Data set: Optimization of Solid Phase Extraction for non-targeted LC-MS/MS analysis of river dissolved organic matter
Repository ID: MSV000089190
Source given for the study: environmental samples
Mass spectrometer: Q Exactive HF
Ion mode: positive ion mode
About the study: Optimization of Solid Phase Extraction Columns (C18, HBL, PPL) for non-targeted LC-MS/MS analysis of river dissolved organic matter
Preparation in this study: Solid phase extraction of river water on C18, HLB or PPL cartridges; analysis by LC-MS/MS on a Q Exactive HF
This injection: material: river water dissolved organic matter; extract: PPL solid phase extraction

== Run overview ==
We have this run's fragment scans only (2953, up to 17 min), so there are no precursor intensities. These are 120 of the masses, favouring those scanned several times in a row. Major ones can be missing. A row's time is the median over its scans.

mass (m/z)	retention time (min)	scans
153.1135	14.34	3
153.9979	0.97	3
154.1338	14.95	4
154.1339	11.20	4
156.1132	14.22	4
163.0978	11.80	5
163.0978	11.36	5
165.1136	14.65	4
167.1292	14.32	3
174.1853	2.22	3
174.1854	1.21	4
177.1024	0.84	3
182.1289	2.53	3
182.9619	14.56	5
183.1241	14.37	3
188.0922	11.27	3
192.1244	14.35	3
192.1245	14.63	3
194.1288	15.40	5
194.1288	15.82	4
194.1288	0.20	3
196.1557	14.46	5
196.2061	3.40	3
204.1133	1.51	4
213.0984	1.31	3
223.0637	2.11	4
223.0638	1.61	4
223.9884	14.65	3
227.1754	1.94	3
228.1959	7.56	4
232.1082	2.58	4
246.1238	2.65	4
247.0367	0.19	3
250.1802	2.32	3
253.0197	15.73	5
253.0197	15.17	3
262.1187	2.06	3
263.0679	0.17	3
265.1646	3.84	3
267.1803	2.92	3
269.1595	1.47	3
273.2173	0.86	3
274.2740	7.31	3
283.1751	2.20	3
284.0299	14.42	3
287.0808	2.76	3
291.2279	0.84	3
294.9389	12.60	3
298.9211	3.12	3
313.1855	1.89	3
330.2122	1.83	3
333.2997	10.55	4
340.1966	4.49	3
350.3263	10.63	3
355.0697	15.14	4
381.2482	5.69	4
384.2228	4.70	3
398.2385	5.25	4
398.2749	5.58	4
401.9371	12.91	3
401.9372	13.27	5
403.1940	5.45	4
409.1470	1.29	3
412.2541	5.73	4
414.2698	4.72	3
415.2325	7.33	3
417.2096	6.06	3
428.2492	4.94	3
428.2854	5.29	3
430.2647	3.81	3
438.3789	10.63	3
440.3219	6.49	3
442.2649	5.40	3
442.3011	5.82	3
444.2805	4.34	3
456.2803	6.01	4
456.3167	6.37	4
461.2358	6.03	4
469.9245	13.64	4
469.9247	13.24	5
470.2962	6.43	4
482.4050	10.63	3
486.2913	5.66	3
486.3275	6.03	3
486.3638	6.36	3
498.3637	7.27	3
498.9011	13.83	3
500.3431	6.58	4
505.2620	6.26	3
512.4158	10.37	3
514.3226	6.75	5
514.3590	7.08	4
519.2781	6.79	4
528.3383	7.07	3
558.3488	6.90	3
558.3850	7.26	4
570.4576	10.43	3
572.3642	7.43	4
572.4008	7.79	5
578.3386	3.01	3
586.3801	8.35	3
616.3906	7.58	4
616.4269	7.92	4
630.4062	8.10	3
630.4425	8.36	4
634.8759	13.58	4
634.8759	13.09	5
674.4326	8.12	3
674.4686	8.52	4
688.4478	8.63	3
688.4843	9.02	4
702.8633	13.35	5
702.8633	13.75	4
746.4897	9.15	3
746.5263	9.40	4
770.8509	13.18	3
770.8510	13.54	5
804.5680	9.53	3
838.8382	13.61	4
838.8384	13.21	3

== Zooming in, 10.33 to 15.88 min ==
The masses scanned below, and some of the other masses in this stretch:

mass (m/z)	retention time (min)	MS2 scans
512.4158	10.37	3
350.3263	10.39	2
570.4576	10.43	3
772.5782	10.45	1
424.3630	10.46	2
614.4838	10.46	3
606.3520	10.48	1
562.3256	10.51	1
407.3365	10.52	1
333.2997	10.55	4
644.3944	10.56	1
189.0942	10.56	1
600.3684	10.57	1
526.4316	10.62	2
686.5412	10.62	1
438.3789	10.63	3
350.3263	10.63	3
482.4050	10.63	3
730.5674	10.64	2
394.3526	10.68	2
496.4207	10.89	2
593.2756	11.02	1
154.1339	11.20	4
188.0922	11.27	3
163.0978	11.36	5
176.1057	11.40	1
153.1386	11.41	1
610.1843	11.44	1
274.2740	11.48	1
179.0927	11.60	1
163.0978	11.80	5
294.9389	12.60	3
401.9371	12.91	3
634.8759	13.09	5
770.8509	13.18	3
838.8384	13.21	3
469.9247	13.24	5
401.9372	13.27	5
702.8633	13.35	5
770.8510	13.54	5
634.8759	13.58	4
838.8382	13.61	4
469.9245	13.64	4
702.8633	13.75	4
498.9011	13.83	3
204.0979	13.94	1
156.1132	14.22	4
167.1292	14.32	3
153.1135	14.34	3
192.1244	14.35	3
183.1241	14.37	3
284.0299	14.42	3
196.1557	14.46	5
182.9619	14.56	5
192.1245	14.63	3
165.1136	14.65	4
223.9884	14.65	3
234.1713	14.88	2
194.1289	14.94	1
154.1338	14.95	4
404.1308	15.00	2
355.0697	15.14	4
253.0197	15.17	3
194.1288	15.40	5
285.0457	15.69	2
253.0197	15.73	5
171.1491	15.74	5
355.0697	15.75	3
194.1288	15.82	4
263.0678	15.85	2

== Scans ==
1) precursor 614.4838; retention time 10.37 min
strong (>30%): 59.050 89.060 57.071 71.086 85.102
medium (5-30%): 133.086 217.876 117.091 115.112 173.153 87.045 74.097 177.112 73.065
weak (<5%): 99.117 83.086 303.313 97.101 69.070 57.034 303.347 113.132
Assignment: [M+NH4]+ of C31H64O10; a weak lead is CCCCCCCCCCCCCOCCOCCOCCOCCOCCOCCOCCOCCOCCO or something close to it. Likely class: Organooxygen compounds.
Annotated peaks: 57.071 C4H9+; 59.050 C3H7O+; 71.086 C5H11+; 73.065 C4H9O+; 83.086 C6H11+; 85.102 C6H13+; 87.045 C4H7O2+; 89.060 C4H9O2+; 97.101 C7H13+; 99.117 C7H15+; 115.112 C7H15O+; 117.091 C6H13O2+; 133.086 C6H13O3+; 177.112 C8H17O4+
Possible structures for C31H64O10 [M+NH4]+ (probability): CCCCCCCCCCCCCOCCOCCOCCOCCOCCOCCOCCOCCOCCO 9%; CCCCCCCCCCOCC(C)OCC(C)OCC(C)OCCOCCOCCOCCOCCOCCO 7%; CCCCCCCOCC(C)OCC(C)OCC(C)OCC(C)OCC(C)OCC(C)OCCOCCOCCO (in silico) 5%; other 79%

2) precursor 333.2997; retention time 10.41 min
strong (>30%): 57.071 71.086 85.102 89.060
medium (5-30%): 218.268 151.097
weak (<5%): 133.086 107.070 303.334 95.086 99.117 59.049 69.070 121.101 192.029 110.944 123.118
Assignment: [M+H]+ of C19H40O4; a weak lead is 2-[2-(2-tridecoxyethoxy)ethoxy]ethanol, CCCCCCCCCCCCCOCCOCCOCCO or something close to it. Likely class: Organooxygen compounds.
Annotated peaks: 57.071 C4H9+; 71.086 C5H11+; 85.102 C6H13+; 151.097 C6H15O4+

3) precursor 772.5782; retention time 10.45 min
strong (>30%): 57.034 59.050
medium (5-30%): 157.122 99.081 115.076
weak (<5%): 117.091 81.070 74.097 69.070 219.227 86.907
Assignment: Ion C39H82NO13+, likely [M+NH4]+ of C39H78O13; structure open.
Annotated peaks: 57.034 C3H5O+; 59.050 C3H7O+; 81.070 C6H9+; 99.081 C6H11O+; 115.076 C6H11O2+; 117.091 C6H13O2+; 157.122 C9H17O2+
Possible structures for C39H78O13 [M+NH4]+ (probability): C=CCOCC(C)OCC(C)OCC(C)OCC(C)OCC(C)OCC(C)OCC(C)OCC(C)OCC(C)OCC(C)OCC(C)OCC(C)O (in silico) 13%; C=CCOC(C)COC(C)COC(C)COC(C)COC(C)COC(C)COC(C)COC(C)COC(C)COC(C)COC(C)COC(C)CO (in silico) 6%; other 81%

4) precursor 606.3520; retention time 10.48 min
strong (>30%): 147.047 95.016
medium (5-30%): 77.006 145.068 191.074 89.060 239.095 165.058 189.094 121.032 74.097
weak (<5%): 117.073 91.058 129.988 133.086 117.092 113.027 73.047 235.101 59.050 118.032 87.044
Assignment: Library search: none. No confident formula. Low-mass fragments fit 89.060 C4H9O2+, 74.097 C4H12N+.

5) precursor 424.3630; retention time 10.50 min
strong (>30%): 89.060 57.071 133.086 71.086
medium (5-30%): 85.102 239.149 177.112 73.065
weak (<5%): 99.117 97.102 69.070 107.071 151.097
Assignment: [M+NH4]+ of C22H46O6; a weak lead is Laureth-5, CCCCCCCCCCCCOCCOCCOCCOCCOCCO or something close to it. Likely class: Organooxygen compounds.
Annotated peaks: 57.071 C4H9+; 71.086 C5H11+; 73.065 C4H9O+; 85.102 C6H13+; 239.149 C10H23O6+

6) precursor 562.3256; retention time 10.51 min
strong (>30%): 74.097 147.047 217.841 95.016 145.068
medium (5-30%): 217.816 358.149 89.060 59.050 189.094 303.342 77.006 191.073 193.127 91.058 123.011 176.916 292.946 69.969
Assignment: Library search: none. No confident formula. Low-mass fragments fit 89.060 C4H9O2+, 74.097 C4H12N+.

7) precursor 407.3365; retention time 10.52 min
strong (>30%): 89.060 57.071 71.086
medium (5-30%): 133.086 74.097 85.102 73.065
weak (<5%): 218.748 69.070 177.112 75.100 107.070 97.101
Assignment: Comes out with scan 5, and the two masses fit one molecule, C22H46O6, as [M+NH4]+ there and [M+H]+ here. Likely Laureth-5, CCCCCCCCCCCCOCCOCCOCCOCCOCCO or a close isomer (C22H46O6, [M+H]+). Likely class: Organooxygen compounds.
Annotated peaks: 57.071 C4H9+; 69.070 C5H9+; 71.086 C5H11+; 73.065 C4H9O+; 85.102 C6H13+

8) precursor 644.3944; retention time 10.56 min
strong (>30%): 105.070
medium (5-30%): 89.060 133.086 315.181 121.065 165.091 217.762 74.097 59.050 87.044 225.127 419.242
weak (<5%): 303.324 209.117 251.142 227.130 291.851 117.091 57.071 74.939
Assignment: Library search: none. No confident formula. Low-mass fragments fit 133.086 C6H13O3+, 121.065 C8H9O+, 105.070 C8H9+, 87.044 C4H7O2+.

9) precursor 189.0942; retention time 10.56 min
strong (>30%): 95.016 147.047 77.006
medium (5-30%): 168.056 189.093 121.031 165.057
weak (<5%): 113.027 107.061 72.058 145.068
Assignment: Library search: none. Ranked ion formulas (unconfirmed): C9H17O2S+ 0.60. Assuming C9H17O2S+: assigned ions: 147.047 C6H11O2S+, 121.031 C4H9O2S+, 95.016 C2H7O2S+, 77.006 C2H5OS+. Losses from the precursor: C3H6 to 147.047.

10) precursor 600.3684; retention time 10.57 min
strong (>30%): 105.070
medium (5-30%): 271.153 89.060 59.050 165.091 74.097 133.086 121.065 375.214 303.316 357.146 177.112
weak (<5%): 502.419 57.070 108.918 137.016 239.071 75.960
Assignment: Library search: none. No confident formula. Low-mass fragments fit 133.086 C6H13O3+, 121.065 C8H9O+, 105.070 C8H9+, 89.060 C4H9O2+, 74.097 C4H12N+.

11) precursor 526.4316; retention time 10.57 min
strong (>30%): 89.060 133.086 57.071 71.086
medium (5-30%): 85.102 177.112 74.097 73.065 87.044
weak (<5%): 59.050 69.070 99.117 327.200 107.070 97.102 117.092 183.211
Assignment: [M+NH4]+ of C27H56O8; a weak lead is CCCCCCCCCCCCCOCCOCCOCCOCCOCCOCCOCCO or something close to it. Likely class: Organooxygen compounds.
Annotated peaks: 57.071 C4H9+; 59.050 C3H7O+; 69.070 C5H9+; 71.086 C5H11+; 73.065 C4H9O+; 85.102 C6H13+; 87.044 C4H7O2+

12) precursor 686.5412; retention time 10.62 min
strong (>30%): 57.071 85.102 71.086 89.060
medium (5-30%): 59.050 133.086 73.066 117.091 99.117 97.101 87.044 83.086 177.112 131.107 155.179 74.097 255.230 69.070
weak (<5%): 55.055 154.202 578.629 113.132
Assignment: Ion C35H76NO11+, likely [M+NH4]+ of C35H72O11; structure open. Likely class: Organooxygen compounds.
Annotated peaks: 55.055 C4H7+; 57.071 C4H9+; 59.050 C3H7O+; 69.070 C5H9+; 71.086 C5H11+; 73.066 C4H9O+; 83.086 C6H11+; 85.102 C6H13+; 87.044 C4H7O2+; 89.060 C4H9O2+; 97.101 C7H13+; 99.117 C7H15+; 117.091 C6H13O2+; 131.107 C7H15O2+; 133.086 C6H13O3+; 177.112 C8H17O4+
Possible structures for C35H72O11 [M+NH4]+ (probability): CCCCCCCCCCOCC(C)OCC(C)OCC(C)OCC(C)OCC(C)OCCOCCOCCOCCOCCO (in silico) 20%; other 80%

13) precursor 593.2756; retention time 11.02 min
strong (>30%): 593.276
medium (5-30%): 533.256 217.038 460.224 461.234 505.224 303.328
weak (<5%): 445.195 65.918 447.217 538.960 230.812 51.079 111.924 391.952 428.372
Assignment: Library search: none. No confident formula. Losses from the precursor: C2H4O2 to 533.256, C5H8O4 to 461.234.

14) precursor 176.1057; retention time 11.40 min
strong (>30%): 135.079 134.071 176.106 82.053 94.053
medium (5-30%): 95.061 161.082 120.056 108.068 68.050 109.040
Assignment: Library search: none. No confident formula. Low-mass fragments fit 134.071 C7H8N3+, 120.056 C6H6N3+, 68.050 C4H6N+.

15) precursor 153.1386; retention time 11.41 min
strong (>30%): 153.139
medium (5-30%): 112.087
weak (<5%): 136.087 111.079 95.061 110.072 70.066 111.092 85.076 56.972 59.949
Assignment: The ion is C9H17N2+. A better scan would help confirm this.

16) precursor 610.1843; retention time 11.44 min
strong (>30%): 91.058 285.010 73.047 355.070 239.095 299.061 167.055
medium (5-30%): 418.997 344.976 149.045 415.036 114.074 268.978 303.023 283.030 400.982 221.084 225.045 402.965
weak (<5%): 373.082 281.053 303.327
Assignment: Reads as siloxane background ion.

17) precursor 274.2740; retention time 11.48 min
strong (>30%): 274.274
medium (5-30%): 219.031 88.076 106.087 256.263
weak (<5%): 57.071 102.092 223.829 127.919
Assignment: The ion is C16H36NO2+.
Annotated peaks: 57.071 C4H9+; 88.076 C4H10NO+; 102.092 C5H12NO+; 106.087 C4H12NO2+; 256.263 C16H34NO+; 274.274 C16H36NO2+ precursor

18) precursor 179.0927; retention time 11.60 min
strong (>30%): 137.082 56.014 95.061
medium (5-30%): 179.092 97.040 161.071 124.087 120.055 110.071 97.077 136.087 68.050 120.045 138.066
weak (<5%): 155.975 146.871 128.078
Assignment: Tentative composition C8H11N4O+.
Annotated peaks: 56.014 C2H2NO+; 68.050 C4H6N+; 95.061 C5H7N2+; 97.040 C4H5N2O+; 97.077 C5H9N2+; 110.071 C5H8N3+; 120.045 C7H6NO+; 120.055 C6H6N3+; 124.087 C6H10N3+; 136.087 C7H10N3+; 137.082 C6H9N4+; 138.066 C6H8N3O+; 179.092 C8H11N4O+ precursor

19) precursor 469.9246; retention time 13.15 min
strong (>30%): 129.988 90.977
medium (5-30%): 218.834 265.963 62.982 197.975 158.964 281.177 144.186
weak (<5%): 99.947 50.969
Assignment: Reads as inorganic or metal-containing ion.

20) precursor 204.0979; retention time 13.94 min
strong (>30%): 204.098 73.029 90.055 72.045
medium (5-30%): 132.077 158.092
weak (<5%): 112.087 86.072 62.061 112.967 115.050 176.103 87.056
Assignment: Tentative composition C7H14N3O4+.
Annotated peaks: 72.045 C3H6NO+; 73.029 C3H5O2+; 86.072 C3H8N3+; 90.055 C3H8NO2+; 112.087 C5H10N3+; 132.077 C4H10N3O2+; 158.092 C6H12N3O2+; 204.098 C7H14N3O4+ precursor

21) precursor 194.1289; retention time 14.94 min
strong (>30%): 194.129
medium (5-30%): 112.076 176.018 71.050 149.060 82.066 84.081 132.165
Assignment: Tentative composition C10H16N3O+.
Annotated peaks: 71.050 C4H7O+; 82.066 C5H8N+; 84.081 C5H10N+; 112.076 C6H10NO+; 194.129 C10H16N3O+ precursor

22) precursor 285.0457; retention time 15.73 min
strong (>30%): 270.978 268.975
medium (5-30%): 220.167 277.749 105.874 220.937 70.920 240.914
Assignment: Reads as inorganic or metal-containing ion. A better scan would help confirm this.

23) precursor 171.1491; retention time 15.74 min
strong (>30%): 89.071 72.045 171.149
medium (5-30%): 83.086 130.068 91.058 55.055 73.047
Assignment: Ion C9H19N2O+, likely [M+H]+ of C9H18N2O; structure open.
Annotated peaks: 55.055 C4H7+; 72.045 C3H6NO+; 83.086 C6H11+; 89.071 C3H9N2O+; 171.149 C9H19N2O+ precursor
Possible structures for C9H18N2O [M+H]+ (probability): 3-Cyclohexyl-1,1-dimethylurea, CN(C)C(=O)NC1CCCCC1 14%; other 86%

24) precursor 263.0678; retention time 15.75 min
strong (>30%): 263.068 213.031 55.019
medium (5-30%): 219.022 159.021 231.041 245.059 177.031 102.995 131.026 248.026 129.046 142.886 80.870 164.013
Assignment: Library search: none. No confident formula. Losses from the precursor: H2O to 245.059, CH4O to 231.041, C5H8O4 to 131.026.

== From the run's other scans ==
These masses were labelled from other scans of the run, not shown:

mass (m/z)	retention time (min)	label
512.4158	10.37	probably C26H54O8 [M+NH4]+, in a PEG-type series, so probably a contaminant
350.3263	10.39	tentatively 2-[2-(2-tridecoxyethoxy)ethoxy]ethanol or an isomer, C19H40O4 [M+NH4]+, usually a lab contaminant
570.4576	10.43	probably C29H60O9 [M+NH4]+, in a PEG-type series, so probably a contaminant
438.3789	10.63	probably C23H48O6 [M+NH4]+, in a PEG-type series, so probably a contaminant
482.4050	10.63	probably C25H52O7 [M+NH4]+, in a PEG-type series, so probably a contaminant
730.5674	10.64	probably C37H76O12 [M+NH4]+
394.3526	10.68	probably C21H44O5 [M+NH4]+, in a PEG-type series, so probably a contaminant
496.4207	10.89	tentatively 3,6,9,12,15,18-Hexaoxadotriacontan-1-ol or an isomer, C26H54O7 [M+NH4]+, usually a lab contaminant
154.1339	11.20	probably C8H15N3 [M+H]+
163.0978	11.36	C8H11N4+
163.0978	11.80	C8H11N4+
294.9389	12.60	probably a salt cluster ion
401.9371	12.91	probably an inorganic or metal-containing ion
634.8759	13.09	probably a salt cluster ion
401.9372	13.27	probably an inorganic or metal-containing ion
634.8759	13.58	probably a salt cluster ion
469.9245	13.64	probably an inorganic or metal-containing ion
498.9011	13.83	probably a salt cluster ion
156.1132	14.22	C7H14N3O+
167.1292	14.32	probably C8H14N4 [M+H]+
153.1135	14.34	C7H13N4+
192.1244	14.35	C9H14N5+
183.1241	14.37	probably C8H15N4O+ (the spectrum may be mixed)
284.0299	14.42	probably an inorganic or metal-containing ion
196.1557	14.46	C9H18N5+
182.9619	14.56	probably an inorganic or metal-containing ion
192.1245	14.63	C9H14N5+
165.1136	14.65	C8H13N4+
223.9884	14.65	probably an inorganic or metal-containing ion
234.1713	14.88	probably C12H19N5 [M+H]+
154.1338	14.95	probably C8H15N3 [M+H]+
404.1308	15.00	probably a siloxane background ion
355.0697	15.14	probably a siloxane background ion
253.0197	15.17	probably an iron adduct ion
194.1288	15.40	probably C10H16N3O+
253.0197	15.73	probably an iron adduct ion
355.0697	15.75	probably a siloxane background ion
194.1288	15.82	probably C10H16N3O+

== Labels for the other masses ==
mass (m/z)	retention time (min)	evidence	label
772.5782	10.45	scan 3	probably C39H78O13 [M+NH4]+
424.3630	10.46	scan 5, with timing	probably [M+NH4]+ of the molecule that gives 407.3365 (likely Laureth-5 or an isomer), usually a lab contaminant
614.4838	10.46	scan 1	tentatively CCCCCCCCCCCCCOCCOCCOCCOCCOCCOCCOCCOCCOCCO or an isomer, C31H64O10 [M+NH4]+, usually a lab contaminant
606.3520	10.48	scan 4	unknown
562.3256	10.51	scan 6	unknown
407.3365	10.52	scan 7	likely Laureth-5 or an isomer, C22H46O6 [M+H]+, usually a lab contaminant
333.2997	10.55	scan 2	tentatively 2-[2-(2-tridecoxyethoxy)ethoxy]ethanol or an isomer, C19H40O4 [M+H]+, usually a lab contaminant
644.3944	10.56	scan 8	unknown
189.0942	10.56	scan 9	unknown
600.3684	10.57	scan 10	unknown
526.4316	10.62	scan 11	tentatively CCCCCCCCCCCCCOCCOCCOCCOCCOCCOCCOCCO or an isomer, C27H56O8 [M+NH4]+, usually a lab contaminant
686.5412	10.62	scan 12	probably C35H72O11 [M+NH4]+
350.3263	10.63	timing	probably [M+NH4]+ of the molecule that gives 333.2997 (tentatively 2-[2-(2-tridecoxyethoxy)ethoxy]ethanol or an isomer), usually a lab contaminant
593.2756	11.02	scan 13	unknown
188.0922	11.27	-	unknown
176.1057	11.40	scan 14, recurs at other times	unknown (perhaps background, or a peak's tail)
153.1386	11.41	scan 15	probably C9H17N2+
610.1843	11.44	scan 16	probably a siloxane background ion
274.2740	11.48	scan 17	C16H36NO2+
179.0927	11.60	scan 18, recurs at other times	tentatively C8H11N4O+ (perhaps background, or a peak's tail)
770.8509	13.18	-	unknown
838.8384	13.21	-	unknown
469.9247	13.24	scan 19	probably an inorganic or metal-containing ion
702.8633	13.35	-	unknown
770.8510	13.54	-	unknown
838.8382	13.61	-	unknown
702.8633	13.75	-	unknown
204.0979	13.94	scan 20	tentatively C7H14N3O4+
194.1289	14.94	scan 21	tentatively C10H16N3O+
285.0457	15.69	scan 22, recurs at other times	probably an inorganic or metal-containing ion (perhaps background, or a peak's tail)
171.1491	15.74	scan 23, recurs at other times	probably C9H18N2O [M+H]+ (perhaps background, or a peak's tail)
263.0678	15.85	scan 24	unknown

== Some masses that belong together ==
- At 10.52 min, 2 masses probably come from one molecule, likely Laureth-5 or an isomer (C22H46O6), usually a lab contaminant: 407.3365 [M+H]+ and 424.3630 [M+NH4]+.
- At 10.55 min, 2 masses probably come from one molecule, tentatively 2-[2-(2-tridecoxyethoxy)ethoxy]ethanol or an isomer (C19H40O4), usually a lab contaminant: 333.2997 [M+H]+ and 350.3263 [M+NH4]+.